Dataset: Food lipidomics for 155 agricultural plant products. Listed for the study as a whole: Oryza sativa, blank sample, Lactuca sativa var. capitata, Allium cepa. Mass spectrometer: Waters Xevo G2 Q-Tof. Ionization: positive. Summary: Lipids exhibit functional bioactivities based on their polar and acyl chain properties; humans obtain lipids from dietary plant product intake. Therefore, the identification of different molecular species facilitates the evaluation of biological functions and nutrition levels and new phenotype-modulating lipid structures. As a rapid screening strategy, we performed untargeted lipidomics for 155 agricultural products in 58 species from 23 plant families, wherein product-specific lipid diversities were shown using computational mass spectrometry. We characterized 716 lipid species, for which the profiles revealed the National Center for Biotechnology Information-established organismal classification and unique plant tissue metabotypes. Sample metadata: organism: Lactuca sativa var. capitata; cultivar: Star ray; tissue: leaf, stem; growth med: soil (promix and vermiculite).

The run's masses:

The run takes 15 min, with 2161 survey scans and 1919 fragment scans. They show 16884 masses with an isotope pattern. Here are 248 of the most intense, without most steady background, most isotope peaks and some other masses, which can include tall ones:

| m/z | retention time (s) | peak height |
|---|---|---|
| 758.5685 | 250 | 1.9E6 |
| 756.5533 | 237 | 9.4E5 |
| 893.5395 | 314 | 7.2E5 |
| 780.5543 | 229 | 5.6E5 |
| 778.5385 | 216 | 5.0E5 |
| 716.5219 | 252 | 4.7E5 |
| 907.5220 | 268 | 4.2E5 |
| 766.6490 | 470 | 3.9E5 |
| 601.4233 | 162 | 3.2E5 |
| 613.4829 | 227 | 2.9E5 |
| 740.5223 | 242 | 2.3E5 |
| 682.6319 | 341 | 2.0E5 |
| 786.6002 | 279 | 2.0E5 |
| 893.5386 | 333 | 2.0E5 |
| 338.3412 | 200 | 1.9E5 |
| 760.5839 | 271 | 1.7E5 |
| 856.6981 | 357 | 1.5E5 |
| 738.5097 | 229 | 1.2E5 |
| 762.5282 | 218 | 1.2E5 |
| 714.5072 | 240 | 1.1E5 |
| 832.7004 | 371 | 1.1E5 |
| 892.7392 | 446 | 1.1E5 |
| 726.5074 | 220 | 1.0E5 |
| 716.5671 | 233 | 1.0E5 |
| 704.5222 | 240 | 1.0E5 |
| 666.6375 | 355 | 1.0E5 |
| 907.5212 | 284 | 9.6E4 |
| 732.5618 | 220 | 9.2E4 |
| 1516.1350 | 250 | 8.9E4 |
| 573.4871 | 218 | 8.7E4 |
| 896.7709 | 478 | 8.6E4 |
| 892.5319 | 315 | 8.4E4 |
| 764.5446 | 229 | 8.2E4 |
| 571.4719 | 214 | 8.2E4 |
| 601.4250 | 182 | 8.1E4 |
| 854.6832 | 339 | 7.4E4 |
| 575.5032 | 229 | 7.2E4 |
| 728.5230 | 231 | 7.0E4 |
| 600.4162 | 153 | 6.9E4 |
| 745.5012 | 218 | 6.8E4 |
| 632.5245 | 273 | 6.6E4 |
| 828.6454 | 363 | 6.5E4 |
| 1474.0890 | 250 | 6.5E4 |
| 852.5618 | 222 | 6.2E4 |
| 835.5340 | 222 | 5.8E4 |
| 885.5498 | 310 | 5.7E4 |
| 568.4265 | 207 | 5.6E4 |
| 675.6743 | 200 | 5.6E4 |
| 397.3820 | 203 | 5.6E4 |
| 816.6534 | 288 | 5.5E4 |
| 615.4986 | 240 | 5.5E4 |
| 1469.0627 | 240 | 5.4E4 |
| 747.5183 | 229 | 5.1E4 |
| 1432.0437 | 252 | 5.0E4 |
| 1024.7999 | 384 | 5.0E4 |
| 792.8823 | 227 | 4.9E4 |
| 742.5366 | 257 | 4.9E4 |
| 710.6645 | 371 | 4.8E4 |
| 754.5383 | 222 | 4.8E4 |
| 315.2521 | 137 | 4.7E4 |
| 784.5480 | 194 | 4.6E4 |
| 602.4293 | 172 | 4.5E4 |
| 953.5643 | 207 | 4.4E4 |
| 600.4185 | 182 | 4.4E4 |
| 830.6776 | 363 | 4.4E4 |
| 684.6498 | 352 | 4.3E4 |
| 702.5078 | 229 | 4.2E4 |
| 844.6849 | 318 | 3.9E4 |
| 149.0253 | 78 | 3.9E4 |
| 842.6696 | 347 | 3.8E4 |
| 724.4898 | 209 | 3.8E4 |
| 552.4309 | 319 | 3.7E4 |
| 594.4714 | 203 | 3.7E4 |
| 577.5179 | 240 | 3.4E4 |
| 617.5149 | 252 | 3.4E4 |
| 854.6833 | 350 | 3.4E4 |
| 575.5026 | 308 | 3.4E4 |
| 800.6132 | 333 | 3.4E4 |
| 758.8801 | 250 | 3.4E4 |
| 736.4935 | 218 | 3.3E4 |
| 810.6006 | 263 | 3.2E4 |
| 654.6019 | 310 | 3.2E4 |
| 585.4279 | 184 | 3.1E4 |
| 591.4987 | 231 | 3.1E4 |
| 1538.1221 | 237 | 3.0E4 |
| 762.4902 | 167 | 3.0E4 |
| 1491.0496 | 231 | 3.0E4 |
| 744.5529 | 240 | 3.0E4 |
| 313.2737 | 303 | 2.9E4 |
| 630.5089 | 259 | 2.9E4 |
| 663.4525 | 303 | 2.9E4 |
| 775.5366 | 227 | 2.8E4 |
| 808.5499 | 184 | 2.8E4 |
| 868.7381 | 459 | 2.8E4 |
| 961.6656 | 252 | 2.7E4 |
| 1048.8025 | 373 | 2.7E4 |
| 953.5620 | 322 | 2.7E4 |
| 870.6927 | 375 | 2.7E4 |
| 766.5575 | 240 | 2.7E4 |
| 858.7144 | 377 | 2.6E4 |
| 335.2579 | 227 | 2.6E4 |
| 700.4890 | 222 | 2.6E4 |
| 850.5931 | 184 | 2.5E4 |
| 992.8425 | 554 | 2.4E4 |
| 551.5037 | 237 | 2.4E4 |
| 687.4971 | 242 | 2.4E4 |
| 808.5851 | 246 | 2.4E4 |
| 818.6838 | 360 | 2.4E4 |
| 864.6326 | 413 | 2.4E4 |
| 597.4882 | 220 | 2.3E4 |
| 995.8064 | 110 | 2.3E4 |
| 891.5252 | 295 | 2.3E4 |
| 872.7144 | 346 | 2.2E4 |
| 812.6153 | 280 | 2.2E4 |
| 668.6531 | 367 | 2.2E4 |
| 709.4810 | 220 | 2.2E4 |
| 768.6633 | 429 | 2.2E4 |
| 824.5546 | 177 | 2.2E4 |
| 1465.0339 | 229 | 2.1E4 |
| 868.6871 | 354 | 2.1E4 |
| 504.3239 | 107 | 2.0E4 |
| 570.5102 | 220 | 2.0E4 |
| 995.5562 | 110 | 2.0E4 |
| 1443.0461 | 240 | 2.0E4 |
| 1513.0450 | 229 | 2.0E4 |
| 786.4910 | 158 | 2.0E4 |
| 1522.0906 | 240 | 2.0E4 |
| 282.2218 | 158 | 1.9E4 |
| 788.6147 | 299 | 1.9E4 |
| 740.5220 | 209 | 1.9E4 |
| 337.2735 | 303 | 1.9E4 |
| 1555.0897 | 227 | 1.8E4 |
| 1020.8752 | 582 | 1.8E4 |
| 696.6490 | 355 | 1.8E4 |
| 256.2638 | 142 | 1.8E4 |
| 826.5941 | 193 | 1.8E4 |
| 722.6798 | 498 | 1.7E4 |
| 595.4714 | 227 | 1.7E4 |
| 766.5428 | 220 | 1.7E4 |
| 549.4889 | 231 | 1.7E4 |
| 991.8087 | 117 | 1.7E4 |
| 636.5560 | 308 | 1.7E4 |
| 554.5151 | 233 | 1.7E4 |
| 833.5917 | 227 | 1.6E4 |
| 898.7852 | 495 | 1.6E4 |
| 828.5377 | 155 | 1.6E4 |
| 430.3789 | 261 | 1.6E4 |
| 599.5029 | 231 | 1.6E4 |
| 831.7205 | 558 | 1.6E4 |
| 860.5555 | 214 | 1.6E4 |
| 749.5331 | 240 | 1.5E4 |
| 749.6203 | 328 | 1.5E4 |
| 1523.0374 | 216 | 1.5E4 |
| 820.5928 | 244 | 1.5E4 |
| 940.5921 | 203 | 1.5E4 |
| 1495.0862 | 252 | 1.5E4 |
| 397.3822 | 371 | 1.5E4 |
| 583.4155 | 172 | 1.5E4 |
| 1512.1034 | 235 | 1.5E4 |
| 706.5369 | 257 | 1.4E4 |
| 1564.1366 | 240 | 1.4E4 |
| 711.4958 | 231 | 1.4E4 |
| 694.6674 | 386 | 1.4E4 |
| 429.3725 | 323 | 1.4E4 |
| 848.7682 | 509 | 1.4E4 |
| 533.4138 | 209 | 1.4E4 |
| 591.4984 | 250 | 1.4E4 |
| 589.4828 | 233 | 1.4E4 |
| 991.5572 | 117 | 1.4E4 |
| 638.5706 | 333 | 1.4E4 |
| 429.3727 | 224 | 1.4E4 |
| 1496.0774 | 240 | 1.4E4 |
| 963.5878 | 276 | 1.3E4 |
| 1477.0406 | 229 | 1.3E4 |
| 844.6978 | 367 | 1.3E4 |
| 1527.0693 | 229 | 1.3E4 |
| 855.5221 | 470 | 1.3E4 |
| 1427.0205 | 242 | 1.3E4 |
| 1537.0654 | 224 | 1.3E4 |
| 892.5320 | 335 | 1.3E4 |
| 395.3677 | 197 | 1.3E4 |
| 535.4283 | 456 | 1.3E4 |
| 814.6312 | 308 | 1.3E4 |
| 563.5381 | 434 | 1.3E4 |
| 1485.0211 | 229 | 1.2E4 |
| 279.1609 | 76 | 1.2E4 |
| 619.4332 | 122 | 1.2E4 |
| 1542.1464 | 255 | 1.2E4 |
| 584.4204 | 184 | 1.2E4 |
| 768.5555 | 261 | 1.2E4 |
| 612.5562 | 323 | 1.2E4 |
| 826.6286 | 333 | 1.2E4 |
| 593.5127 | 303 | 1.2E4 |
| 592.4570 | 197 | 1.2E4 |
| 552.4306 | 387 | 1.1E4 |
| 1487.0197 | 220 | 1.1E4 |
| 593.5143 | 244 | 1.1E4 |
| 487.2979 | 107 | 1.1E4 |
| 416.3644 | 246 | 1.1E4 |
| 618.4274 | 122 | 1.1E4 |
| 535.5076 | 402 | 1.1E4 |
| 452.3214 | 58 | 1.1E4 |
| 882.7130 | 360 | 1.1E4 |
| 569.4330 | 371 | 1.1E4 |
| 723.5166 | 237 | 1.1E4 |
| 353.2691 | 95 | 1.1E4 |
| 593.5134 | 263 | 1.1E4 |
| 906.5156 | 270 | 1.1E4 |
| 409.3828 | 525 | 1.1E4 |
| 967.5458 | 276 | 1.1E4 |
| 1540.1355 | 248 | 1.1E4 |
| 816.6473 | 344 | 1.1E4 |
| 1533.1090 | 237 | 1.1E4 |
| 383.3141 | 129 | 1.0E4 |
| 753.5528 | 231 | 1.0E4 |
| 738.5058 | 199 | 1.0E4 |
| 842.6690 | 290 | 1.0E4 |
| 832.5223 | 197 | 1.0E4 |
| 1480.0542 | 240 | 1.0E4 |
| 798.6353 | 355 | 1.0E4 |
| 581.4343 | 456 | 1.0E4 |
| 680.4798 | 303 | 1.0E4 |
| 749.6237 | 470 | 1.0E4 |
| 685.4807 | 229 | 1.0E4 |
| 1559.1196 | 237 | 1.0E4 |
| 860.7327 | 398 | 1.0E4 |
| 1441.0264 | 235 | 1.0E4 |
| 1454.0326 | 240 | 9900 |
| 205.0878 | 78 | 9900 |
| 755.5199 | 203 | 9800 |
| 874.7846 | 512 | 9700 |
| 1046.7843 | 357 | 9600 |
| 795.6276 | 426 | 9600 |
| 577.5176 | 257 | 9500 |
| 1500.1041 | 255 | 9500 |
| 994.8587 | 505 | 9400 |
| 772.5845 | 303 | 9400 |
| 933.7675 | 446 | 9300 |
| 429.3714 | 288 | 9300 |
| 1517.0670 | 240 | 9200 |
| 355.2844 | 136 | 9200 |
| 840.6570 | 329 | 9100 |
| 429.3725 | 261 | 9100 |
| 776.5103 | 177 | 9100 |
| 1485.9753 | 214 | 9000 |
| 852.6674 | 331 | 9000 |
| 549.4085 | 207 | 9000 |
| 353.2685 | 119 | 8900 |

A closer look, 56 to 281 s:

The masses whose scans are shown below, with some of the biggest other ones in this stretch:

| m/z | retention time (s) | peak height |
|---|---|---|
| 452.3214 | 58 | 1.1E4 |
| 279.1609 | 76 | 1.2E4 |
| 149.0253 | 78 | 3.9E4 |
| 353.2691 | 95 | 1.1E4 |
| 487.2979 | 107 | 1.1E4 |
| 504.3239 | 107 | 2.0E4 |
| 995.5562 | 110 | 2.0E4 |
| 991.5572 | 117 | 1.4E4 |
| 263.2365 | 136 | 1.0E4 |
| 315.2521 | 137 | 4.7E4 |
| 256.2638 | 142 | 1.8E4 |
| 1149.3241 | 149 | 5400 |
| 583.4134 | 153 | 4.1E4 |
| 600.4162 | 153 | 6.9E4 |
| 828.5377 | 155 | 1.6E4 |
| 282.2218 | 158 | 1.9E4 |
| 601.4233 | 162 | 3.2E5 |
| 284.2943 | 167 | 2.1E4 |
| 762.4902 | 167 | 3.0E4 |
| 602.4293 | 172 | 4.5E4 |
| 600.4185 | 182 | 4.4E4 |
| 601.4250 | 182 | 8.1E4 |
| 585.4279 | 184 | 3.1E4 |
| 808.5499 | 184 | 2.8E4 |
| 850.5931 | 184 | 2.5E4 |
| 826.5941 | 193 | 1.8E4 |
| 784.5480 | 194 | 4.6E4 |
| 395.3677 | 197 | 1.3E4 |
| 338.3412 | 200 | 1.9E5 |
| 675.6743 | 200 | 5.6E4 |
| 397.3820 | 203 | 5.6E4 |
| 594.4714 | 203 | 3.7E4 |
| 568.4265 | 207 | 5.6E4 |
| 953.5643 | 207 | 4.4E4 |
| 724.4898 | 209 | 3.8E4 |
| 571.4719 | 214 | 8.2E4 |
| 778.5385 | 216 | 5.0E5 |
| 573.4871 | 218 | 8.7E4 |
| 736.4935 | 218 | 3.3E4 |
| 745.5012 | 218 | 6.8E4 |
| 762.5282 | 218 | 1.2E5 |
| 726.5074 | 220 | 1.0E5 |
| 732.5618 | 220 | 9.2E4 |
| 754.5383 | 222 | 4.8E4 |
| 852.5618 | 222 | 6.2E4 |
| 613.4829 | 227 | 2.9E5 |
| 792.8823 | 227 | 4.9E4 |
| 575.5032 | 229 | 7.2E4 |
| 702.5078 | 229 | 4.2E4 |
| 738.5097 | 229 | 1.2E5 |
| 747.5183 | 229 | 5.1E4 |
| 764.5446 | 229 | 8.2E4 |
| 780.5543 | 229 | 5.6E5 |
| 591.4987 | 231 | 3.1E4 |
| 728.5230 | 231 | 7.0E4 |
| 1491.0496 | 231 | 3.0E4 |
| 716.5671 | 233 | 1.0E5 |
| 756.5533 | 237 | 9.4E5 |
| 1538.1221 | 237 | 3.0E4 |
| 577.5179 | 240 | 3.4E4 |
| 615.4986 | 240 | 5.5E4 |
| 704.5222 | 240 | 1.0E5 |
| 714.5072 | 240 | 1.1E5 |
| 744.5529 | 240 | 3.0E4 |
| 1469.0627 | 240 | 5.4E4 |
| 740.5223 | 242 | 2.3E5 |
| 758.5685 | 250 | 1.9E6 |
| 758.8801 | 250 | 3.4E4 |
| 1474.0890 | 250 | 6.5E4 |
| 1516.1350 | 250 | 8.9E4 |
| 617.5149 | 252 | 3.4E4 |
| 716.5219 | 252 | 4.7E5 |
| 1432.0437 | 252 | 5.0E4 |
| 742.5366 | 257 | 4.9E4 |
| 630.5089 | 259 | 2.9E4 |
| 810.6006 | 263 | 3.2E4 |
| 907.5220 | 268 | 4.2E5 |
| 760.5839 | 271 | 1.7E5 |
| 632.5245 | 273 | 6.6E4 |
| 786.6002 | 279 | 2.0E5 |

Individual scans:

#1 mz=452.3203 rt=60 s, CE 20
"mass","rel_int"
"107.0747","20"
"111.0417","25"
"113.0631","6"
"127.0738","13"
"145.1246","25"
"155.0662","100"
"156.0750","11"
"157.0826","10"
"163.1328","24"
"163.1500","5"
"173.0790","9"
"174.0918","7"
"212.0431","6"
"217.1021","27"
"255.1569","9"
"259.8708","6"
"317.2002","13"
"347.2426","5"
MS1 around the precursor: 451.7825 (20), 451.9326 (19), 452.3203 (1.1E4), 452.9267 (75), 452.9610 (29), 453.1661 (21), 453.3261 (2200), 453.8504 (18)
The ion is C22H46NO8+. This scan alone may not settle the call. Some main peaks are unassigned, so the spectrum may be mixed.

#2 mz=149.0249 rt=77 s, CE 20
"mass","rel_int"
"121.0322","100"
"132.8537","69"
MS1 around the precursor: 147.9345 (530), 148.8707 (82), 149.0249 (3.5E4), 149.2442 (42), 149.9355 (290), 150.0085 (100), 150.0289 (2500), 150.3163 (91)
The ion is C8H5O3+. Possibly formed in the source.

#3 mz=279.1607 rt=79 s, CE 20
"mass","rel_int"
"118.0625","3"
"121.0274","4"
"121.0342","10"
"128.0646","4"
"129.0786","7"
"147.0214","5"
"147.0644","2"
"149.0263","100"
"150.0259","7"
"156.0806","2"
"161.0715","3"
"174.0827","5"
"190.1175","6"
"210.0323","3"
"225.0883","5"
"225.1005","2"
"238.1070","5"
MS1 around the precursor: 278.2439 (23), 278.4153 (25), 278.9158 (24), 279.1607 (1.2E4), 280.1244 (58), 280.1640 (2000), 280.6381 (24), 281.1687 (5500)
Likely formula C16H22O4 ([M+H]+, ion C16H23O4+). Some main peaks are unassigned, so the spectrum may be mixed.

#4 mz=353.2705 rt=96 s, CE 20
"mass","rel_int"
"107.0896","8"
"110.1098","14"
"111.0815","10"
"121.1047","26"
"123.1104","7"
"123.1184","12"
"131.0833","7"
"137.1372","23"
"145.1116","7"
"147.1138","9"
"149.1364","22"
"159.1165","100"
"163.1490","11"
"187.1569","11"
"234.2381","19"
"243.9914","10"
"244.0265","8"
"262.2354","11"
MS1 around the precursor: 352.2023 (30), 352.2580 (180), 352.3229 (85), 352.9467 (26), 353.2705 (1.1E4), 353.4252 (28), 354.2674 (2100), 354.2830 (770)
The ion is C21H37O4+. This scan alone may not settle the call. Confidence 0.96.
Assigned peaks:
  163.1490: C12H19+
  159.1165: C12H15+
  123.1184: C9H15+
  111.0815: C7H11O+

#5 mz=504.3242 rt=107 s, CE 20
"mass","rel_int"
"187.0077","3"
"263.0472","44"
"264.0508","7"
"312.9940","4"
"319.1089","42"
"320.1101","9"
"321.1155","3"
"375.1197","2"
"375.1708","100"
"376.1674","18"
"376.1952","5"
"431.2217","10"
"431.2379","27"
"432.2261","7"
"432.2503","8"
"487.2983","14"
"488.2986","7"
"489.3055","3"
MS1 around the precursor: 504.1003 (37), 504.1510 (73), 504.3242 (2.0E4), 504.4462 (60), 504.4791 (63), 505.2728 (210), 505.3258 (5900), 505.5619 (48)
Tentatively CC(C)(C)c1cc2c(c(C(C)(C)C)c1)OP(=O)(O)Oc1c(cc(C(C)(C)C)cc1C(C)(C)C)C2 (C29H43O4P, [M+NH4]+). Confidence 0.60.
Candidates for C29H43O4P [M+NH4]+, with the chance of each:
  CC(C)(C)c1cc2c(c(C(C)(C)C)c1)OP(=O)(O)Oc1c(cc(C(C)(C)C)cc1C(C)(C)C)C2, p=60%
  other, p=40%
Assigned peaks:
  487.2983: C29H44O4P+
  432.2261: C24H35NO4P+
  431.2379: C25H36O4P+
  376.1674: C20H27NO4P+
  375.1708: C21H28O4P+
  319.1089: C17H20O4P+

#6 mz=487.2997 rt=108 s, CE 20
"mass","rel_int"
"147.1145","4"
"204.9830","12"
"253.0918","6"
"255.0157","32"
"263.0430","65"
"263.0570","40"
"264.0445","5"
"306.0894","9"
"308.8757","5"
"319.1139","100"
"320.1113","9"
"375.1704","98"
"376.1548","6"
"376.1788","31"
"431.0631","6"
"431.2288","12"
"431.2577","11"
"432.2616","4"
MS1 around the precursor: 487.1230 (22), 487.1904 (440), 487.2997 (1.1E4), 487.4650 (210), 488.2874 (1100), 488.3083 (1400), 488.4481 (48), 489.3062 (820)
Elutes with scan 5, and together they fit one molecule, C29H43O4P, as [M+NH4]+ there and [M+H]+ here. So this ion is probably C29H44O4P+.

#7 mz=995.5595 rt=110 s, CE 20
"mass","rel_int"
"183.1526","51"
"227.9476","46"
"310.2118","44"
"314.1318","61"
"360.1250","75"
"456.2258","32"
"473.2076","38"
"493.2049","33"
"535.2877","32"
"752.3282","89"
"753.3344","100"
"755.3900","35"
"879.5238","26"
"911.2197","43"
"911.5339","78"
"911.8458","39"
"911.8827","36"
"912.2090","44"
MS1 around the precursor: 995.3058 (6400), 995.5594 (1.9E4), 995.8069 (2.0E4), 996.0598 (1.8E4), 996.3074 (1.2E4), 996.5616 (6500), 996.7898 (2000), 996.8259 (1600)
Reads as multiply charged ion. This ion alone may not settle the call. Confidence 0.90. The spectrum may be mixed.

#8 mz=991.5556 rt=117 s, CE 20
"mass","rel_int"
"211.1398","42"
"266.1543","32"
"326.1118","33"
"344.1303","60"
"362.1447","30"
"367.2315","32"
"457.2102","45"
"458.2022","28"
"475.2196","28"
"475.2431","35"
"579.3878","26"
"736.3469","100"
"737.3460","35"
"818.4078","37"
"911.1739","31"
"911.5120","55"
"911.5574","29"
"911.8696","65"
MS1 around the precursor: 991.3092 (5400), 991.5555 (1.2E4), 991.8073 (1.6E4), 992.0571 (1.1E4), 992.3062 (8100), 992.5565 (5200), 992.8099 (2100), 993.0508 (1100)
Reads as multiply charged ion. This ion alone may not settle the call. Confidence 0.90. The spectrum may be mixed.

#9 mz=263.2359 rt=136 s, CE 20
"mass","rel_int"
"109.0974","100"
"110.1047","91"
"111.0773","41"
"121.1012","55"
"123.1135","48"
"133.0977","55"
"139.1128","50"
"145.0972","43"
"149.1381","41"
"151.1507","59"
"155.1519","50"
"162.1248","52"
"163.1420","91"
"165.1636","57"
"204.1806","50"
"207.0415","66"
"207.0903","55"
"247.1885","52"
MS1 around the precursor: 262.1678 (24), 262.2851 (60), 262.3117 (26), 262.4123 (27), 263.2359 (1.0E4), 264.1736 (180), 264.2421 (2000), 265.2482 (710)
Ion formula probably C18H31O+. This scan alone may not settle the call. Some main peaks are unassigned, so the spectrum may be mixed.

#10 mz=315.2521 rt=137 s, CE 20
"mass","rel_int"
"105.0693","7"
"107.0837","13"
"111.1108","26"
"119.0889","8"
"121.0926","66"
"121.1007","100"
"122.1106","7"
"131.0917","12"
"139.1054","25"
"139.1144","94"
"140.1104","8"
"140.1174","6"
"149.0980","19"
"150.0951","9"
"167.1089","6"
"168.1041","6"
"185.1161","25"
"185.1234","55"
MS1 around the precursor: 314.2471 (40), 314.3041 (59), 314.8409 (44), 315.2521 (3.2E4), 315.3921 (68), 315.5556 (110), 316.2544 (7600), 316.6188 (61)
Tentatively Dibutyl sebacate, CCCCOC(=O)CCCCCCCCC(=O)OCCCC (C18H34O4, [M+H]+). Some main peaks are unassigned, so the spectrum may be mixed.

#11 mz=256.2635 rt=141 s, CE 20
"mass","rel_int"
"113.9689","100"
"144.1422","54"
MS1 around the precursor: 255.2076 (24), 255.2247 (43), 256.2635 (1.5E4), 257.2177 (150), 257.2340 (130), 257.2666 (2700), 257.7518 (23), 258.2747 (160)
Ion formula probably C16H34NO+. This scan alone may not settle the call.

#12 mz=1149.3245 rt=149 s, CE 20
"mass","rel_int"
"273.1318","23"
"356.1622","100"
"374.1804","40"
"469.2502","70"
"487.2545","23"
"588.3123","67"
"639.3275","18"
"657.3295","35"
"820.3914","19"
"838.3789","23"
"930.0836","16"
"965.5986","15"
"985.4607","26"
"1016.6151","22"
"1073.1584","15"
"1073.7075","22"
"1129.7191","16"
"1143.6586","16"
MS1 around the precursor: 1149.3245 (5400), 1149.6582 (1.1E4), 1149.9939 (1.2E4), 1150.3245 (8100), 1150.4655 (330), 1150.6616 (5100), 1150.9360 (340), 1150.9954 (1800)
Reads as multiply charged ion. This ion alone may not settle the call. Confidence 0.90. The spectrum may be mixed.

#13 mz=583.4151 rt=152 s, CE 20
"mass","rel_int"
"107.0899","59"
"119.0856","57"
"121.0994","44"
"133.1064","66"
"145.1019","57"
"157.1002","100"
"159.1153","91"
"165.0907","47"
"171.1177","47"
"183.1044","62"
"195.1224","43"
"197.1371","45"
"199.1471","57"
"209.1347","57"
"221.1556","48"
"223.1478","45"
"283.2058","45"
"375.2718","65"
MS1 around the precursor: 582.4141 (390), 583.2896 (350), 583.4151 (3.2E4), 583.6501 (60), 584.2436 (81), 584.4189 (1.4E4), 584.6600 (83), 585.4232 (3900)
Ion formula probably C40H55O3+. Confidence 0.86.
Candidates, with the chance of each:
  violaxanthin, CC(C=CC=C(C)C=CC12OC1(C)CC(O)CC2(C)C)=CC=CC=C(C)C=CC=C(C)C=CC12OC1(C)CC(O)CC2(C)C as [M+H-H2O]+, p=25%
  Adonixanthin, CC(C=CC=C(C)C=CC1=C(C)CC(O)CC1(C)C)=CC=CC=C(C)C=CC=C(C)C=CC1=C(C)C(=O)C(O)CC1(C)C as [M+H]+, p=5%
  other, p=70%
Assigned peaks:
  375.2718: C27H35O+
  283.2058: C20H27O+
  223.1478: C17H19+
  221.1556: C14H21O2+
  209.1347: C16H17+
  199.1471: C15H19+
  171.1177: C13H15+
  165.0907: C10H13O2+
  159.1153: C12H15+
  157.1002: C12H13+
  145.1019: C11H13+
  121.0994: C9H13+
  119.0856: C9H11+

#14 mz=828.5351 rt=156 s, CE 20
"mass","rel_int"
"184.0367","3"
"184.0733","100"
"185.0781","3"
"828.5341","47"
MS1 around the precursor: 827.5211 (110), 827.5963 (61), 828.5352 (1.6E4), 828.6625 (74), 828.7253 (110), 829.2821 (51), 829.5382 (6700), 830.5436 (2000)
Tentatively CCCCCC=CCC1C(=CC2OC2CCCC(=O)OC(COC(=O)CCCCCCCCCCCCCCC)COP(=O)([O-])OCC[N+](C)(C)C)C(=O)CC1O or a related isomer (C44H78NO11P, [M+H]+). Confidence 0.50.
Candidates for C44H78NO11P [M+H]+, with the chance of each:
  CCCCCC=CCC1C(=CC2OC2CCCC(=O)OC(COC(=O)CCCCCCCCCCCCCCC)COP(=O)([O-])OCC[N+](C)(C)C)C(=O)CC1O, p=41%
  CCCCCCC=CCCCCCCCC(=O)OCC(COP(=O)([O-])OCC[N+](C)(C)C)OC(=O)CCCC=CCC1C(=O)CC(O)C1C=CC(O)CCCCC, p=3%
  other, p=56%
Assigned peaks:
  828.5341: C44H79NO11P+ precursor
  184.0733: C5H15NO4P+

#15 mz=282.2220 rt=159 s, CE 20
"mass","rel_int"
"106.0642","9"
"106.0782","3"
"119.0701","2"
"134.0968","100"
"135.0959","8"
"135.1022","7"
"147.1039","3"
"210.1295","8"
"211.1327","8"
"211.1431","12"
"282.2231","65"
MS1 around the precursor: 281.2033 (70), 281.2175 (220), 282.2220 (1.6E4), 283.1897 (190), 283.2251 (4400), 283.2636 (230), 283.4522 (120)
Tentatively N-phenyl-4-(2,4,4-trimethylpentan-2-yl)aniline, CC(C)(C)CC(C)(C)c1ccc(Nc2ccccc2)cc1 (C20H27N, [M+H]+). Confidence 0.56.
Candidates for C20H27N [M+H]+, with the chance of each:
  N-phenyl-4-(2,4,4-trimethylpentan-2-yl)aniline, CC(C)(C)CC(C)(C)c1ccc(Nc2ccccc2)cc1, p=56%
  DBDPA, CC(C)(C)c1ccc(Nc2ccc(C(C)(C)C)cc2)cc1, p=10%
  4-(2-methylheptan-2-yl)-N-phenylaniline, CCCCCC(C)(C)c1ccc(Nc2ccccc2)cc1, p=6%
  other, p=28%
Assigned peaks:
  282.2231: C20H28N+ precursor
  210.1295: C15H16N+
  134.0968: C9H12N+
  106.0642: C7H8N+

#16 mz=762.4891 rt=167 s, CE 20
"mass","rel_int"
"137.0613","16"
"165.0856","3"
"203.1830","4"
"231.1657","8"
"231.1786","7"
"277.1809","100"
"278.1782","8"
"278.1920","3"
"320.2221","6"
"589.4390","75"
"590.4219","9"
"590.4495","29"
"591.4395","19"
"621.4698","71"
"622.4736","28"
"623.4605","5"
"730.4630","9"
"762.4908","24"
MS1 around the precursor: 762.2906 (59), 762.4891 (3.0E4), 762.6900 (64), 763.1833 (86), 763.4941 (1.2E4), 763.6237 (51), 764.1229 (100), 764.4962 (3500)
A weak lead: PE 34:3;O3, C39H72NO11P, [M+H]+. Confidence 0.57.
Assigned peaks:
  762.4908: C39H73NO11P+ precursor
  730.4630: C38H69NO10P+
  621.4698: C37H65O7+
  591.4395: C32H64O7P+
  590.4495: C32H65NO6P+
  589.4390: C36H62O4P+
  320.2221: C19H30NO3+
  277.1809: C17H25O3+
  137.0613: C8H9O2+

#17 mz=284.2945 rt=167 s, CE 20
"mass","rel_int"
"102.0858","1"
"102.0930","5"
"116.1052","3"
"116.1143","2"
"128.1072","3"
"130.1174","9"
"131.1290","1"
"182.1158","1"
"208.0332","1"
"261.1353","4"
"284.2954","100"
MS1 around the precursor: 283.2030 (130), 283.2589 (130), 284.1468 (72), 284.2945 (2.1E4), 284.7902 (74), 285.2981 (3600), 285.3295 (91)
Ion formula probably C18H38NO+.

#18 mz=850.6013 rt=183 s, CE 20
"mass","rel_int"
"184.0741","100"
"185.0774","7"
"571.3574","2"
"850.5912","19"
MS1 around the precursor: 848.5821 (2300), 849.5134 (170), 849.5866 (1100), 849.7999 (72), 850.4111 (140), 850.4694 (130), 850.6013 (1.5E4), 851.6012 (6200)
Likely formula C48H84NO9P ([M+H]+, ion C48H85NO9P+). This scan alone may not settle the call. Confidence 0.83.

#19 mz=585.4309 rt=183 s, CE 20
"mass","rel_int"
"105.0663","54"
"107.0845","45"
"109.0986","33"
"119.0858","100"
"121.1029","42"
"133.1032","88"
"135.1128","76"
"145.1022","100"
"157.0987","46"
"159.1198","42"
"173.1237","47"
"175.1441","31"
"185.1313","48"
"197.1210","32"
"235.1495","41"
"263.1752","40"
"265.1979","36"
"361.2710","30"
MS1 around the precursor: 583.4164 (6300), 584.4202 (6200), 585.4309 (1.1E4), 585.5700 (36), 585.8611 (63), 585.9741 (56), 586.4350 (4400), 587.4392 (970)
The ion is C40H57O3+. Some main peaks are unassigned, so the spectrum may be mixed.

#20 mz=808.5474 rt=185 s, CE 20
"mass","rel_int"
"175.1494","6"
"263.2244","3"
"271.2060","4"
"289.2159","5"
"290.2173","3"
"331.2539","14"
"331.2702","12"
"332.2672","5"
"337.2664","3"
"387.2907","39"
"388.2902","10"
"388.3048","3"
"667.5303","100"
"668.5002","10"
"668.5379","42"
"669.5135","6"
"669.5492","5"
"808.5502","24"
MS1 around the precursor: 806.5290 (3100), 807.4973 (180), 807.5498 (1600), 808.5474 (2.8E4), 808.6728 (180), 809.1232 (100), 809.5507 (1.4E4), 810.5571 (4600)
Probably PE 40:6;O, C45H78NO9P, as [M+H]+. Confidence 0.79.
Assigned peaks:
  808.5502: C45H79NO9P+ precursor
  669.5492: C43H73O5+
  668.5379: C39H75NO5P+
  668.5002: C38H71NO6P+
  667.5303: C43H71O5+
  387.2907: C25H39O3+
  289.2159: C19H29O2+
  175.1494: C13H19+

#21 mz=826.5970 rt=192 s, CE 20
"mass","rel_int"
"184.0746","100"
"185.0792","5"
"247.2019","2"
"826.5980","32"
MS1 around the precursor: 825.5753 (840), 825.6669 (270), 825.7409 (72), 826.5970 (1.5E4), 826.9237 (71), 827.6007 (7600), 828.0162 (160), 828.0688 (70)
Ion formula probably C46H85NO9P+. Confidence 0.62.

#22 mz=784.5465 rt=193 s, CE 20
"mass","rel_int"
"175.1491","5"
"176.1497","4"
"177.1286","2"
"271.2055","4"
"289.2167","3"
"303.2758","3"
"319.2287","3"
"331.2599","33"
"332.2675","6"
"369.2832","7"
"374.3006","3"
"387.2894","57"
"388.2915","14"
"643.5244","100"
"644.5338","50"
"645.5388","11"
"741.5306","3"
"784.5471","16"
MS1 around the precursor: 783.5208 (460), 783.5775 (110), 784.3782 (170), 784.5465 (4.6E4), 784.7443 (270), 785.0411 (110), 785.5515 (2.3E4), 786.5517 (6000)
Likely formula C43H78NO9P ([M+H]+, ion C43H79NO9P+). Confidence 0.81.
Assigned peaks:
  784.5471: C43H79NO9P+ precursor
  644.5338: C37H75NO5P+
  387.2894: C25H39O3+
  331.2599: C22H35O2+
  175.1491: C13H19+

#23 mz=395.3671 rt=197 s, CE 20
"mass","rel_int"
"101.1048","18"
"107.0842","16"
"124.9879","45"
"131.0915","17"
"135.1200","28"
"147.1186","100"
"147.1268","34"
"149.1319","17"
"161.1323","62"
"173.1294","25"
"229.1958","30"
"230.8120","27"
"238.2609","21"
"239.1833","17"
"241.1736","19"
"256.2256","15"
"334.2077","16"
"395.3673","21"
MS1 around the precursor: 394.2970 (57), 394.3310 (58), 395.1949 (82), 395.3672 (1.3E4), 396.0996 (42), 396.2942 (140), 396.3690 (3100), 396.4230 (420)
The ion is C29H47+. This scan alone may not settle the call. Some main peaks are unassigned, so the spectrum may be mixed.

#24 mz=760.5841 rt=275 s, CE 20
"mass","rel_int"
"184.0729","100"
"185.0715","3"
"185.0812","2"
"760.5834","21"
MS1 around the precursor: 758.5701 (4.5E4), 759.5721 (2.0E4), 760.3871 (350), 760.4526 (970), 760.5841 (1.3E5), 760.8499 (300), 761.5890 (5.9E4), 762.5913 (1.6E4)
Likely formula C42H82NO8P ([M+H]+, ion C42H83NO8P+). Confidence 0.98.
Assigned peaks:
  760.5834: C42H83NO8P+ precursor
  184.0729: C5H15NO4P+

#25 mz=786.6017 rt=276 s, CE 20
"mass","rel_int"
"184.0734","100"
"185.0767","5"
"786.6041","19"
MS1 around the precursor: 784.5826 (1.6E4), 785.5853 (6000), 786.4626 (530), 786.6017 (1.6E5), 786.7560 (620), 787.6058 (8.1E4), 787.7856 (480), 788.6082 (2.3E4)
The ion is C44H85NO8P+. Confidence 1.00. Class: Glycerophospholipids.
Assigned peaks:
  786.6041: C44H85NO8P+ precursor
  184.0734: C5H15NO4P+

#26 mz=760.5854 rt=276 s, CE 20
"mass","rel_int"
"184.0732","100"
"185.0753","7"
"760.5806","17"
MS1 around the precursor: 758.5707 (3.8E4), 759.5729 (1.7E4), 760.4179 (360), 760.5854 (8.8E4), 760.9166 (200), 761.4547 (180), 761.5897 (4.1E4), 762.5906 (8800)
Likely formula C42H82NO8P ([M+H]+, ion C42H83NO8P+). Confidence 0.96.
Assigned peaks:
  760.5806: C42H83NO8P+ precursor
  184.0732: C5H15NO4P+

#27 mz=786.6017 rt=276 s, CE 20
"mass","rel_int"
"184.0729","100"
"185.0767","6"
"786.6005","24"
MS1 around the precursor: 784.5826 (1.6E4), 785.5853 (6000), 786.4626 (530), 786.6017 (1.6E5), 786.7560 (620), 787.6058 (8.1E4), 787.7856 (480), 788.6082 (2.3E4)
The ion is C44H85NO8P+. Confidence 0.96.
Assigned peaks:
  786.6005: C44H85NO8P+ precursor
  184.0729: C5H15NO4P+

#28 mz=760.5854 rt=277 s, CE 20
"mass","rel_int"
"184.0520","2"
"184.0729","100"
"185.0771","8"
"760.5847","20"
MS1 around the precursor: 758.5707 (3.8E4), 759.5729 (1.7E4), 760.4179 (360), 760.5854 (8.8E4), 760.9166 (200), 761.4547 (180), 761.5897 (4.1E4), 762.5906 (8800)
Likely formula C42H82NO8P ([M+H]+, ion C42H83NO8P+). Confidence 0.98. Class: Glycerophospholipids.
Assigned peaks:
  760.5847: C42H83NO8P+ precursor
  184.0729: C5H15NO4P+

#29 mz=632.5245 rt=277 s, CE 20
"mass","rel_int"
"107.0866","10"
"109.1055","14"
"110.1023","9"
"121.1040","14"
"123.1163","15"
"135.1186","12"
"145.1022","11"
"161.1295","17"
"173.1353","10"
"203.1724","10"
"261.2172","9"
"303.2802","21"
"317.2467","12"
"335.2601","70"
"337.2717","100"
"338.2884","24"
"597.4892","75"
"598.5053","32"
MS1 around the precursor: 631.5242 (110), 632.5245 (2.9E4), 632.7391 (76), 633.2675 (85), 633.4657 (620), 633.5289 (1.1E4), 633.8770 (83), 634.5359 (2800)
The ion is C39H70NO5+. Confidence 0.98. Class: Glycerolipids.
Assigned peaks:
  597.4892: C39H65O4+
  337.2717: C21H37O3+
  335.2601: C21H35O3+
  317.2467: C21H33O2+
  145.1022: C11H13+
  135.1186: C10H15+
  123.1163: C9H15+
  107.0866: C8H11+

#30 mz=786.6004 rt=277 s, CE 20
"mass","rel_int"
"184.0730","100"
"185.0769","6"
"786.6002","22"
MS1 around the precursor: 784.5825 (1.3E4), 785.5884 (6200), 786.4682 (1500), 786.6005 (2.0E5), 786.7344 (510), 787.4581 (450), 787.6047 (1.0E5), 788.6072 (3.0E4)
The ion is C44H85NO8P+. Confidence 1.00. Class: Glycerophospholipids.
Assigned peaks:
  786.6002: C44H85NO8P+ precursor
  184.0730: C5H15NO4P+

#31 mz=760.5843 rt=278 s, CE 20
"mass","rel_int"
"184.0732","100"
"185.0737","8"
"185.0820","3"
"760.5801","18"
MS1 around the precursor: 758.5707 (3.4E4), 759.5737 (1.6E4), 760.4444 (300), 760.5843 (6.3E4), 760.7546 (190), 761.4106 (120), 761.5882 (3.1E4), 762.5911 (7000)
phosphatidylcholine; PC 34:1; C42H82NO8P; [M+H]+.
Assigned peaks:
  760.5801: C42H83NO8P+ precursor
  184.0732: C5H15NO4P+

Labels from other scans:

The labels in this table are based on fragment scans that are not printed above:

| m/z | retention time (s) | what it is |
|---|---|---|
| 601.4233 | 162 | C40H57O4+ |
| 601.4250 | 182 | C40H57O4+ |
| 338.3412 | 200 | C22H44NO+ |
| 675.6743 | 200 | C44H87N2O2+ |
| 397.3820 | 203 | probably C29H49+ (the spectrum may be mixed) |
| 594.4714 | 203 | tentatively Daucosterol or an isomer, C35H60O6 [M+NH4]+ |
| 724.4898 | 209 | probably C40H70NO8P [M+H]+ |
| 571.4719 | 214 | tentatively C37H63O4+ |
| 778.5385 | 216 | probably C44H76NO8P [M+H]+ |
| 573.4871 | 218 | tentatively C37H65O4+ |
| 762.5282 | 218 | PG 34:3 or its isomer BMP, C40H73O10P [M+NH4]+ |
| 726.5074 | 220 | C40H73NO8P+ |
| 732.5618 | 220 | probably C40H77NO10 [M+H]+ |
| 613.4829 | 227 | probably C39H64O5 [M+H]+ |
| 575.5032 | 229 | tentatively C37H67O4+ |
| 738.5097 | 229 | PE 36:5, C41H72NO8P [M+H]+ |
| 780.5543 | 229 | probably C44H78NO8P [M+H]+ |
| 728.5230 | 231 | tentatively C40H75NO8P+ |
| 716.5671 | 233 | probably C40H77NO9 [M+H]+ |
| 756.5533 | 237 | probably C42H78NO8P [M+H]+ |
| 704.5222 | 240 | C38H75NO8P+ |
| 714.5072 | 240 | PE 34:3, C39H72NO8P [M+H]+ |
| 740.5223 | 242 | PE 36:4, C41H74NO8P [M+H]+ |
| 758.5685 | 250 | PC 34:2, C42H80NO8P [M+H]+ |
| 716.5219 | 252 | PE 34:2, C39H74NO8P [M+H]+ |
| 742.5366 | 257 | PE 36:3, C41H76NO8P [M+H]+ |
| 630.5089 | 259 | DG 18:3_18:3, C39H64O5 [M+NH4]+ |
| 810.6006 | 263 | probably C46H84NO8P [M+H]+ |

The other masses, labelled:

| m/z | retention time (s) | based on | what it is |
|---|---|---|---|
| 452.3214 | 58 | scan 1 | probably C22H46NO8+ (the spectrum may be mixed) |
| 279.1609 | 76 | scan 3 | probably C16H22O4 [M+H]+ (the spectrum may be mixed) |
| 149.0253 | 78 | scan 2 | probably C8H5O3+ |
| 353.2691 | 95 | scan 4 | probably C21H37O4+ |
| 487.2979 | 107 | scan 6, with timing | probably [M+H]+ of the molecule that gives 504.3239 (C29H43O4P), usually a lab contaminant |
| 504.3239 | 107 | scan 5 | tentatively CC(C)(C)c1cc2c(c(C(C)(C)C)c1)OP(=O)(O)Oc1c(cc(C(C)(C)C)cc1C(C)(C)C)C2, C29H43O4P [M+NH4]+, usually a lab contaminant |
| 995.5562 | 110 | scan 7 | probably a multiply charged ion |
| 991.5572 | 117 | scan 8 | probably a multiply charged ion |
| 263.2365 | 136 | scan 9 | tentatively C18H31O+ (the spectrum may be mixed) |
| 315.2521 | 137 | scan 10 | tentatively Dibutyl sebacate, C18H34O4 [M+H]+ (the spectrum may be mixed), usually a lab contaminant |
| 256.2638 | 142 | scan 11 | tentatively C16H34NO+ |
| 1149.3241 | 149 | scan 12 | probably a multiply charged ion |
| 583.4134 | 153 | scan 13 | tentatively C40H55O3+ |
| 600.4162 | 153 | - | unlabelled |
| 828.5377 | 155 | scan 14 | tentatively CCCCCC=CCC1C(=CC2OC2CCCC(=O)OC(COC(=O)CCCCCCCCCCCCCCC)COP(=O)([O-])OCC[N+](C)(C)C)C(=O)CC1O or an isomer, C44H78NO11P [M+H]+ |
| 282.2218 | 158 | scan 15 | tentatively N-phenyl-4-(2,4,4-trimethylpentan-2-yl)aniline, C20H27N [M+H]+, usually a lab contaminant |
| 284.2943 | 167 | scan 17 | tentatively C18H38NO+ |
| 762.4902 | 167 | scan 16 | tentatively PE 34:3;O3, C39H72NO11P [M+H]+ |
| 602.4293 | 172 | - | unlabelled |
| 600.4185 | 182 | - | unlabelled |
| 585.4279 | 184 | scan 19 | probably C40H57O3+ (the spectrum may be mixed) |
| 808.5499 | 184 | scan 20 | likely PE 40:6;O, C45H78NO9P [M+H]+ |
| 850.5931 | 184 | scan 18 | probably C48H84NO9P [M+H]+ |
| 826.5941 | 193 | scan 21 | tentatively C46H85NO9P+ |
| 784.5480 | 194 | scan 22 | probably C43H78NO9P [M+H]+ |
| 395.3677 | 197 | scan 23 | probably C29H47+ (the spectrum may be mixed) |
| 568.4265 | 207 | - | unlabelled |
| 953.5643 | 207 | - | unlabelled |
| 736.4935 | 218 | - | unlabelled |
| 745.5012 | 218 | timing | probably [M+H]+ of the molecule that gives 762.5282 (PG 34:3 or its isomer BMP) |
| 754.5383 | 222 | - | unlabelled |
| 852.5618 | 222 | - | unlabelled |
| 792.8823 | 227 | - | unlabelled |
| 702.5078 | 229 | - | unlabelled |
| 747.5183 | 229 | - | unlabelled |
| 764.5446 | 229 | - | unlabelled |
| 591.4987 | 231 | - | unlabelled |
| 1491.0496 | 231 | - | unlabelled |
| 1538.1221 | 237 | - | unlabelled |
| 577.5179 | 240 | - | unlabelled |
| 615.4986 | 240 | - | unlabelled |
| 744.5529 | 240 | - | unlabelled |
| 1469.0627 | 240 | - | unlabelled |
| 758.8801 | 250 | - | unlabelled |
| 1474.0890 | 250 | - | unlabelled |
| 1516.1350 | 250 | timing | probably [2M+H]+ of the molecule that gives 758.5685 (PC 34:2) |
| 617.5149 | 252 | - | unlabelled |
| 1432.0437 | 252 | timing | probably [2M+H]+ of the molecule that gives 716.5219 (PE 34:2) |
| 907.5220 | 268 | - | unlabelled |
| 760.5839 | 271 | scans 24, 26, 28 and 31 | PC 34:1, C42H82NO8P [M+H]+ |
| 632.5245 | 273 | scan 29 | C39H70NO5+ |
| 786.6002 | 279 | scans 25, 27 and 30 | C44H85NO8P+ |

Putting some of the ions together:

- At 107 s, 2 masses probably come from one molecule, tentatively CC(C)(C)c1cc2c(c(C(C)(C)C)c1)OP(=O)(O)Oc1c(cc(C(C)(C)C)cc1C(C)(C)C)C2 (C29H43O4P), usually a lab contaminant: 504.3239 [M+NH4]+ and 487.2979 [M+H]+.
- At 218 s, 2 masses probably come from one molecule, PG 34:3 or its isomer BMP (C40H73O10P): 762.5282 [M+NH4]+ and 745.5012 [M+H]+.
- At 250 s, 2 masses probably come from one molecule, PC 34:2 (C42H80NO8P): 758.5685 [M+H]+ and 1516.1350 [2M+H]+.
- At 252 s, 2 masses probably come from one molecule, PE 34:2 (C39H74NO8P): 716.5219 [M+H]+ and 1432.0437 [2M+H]+.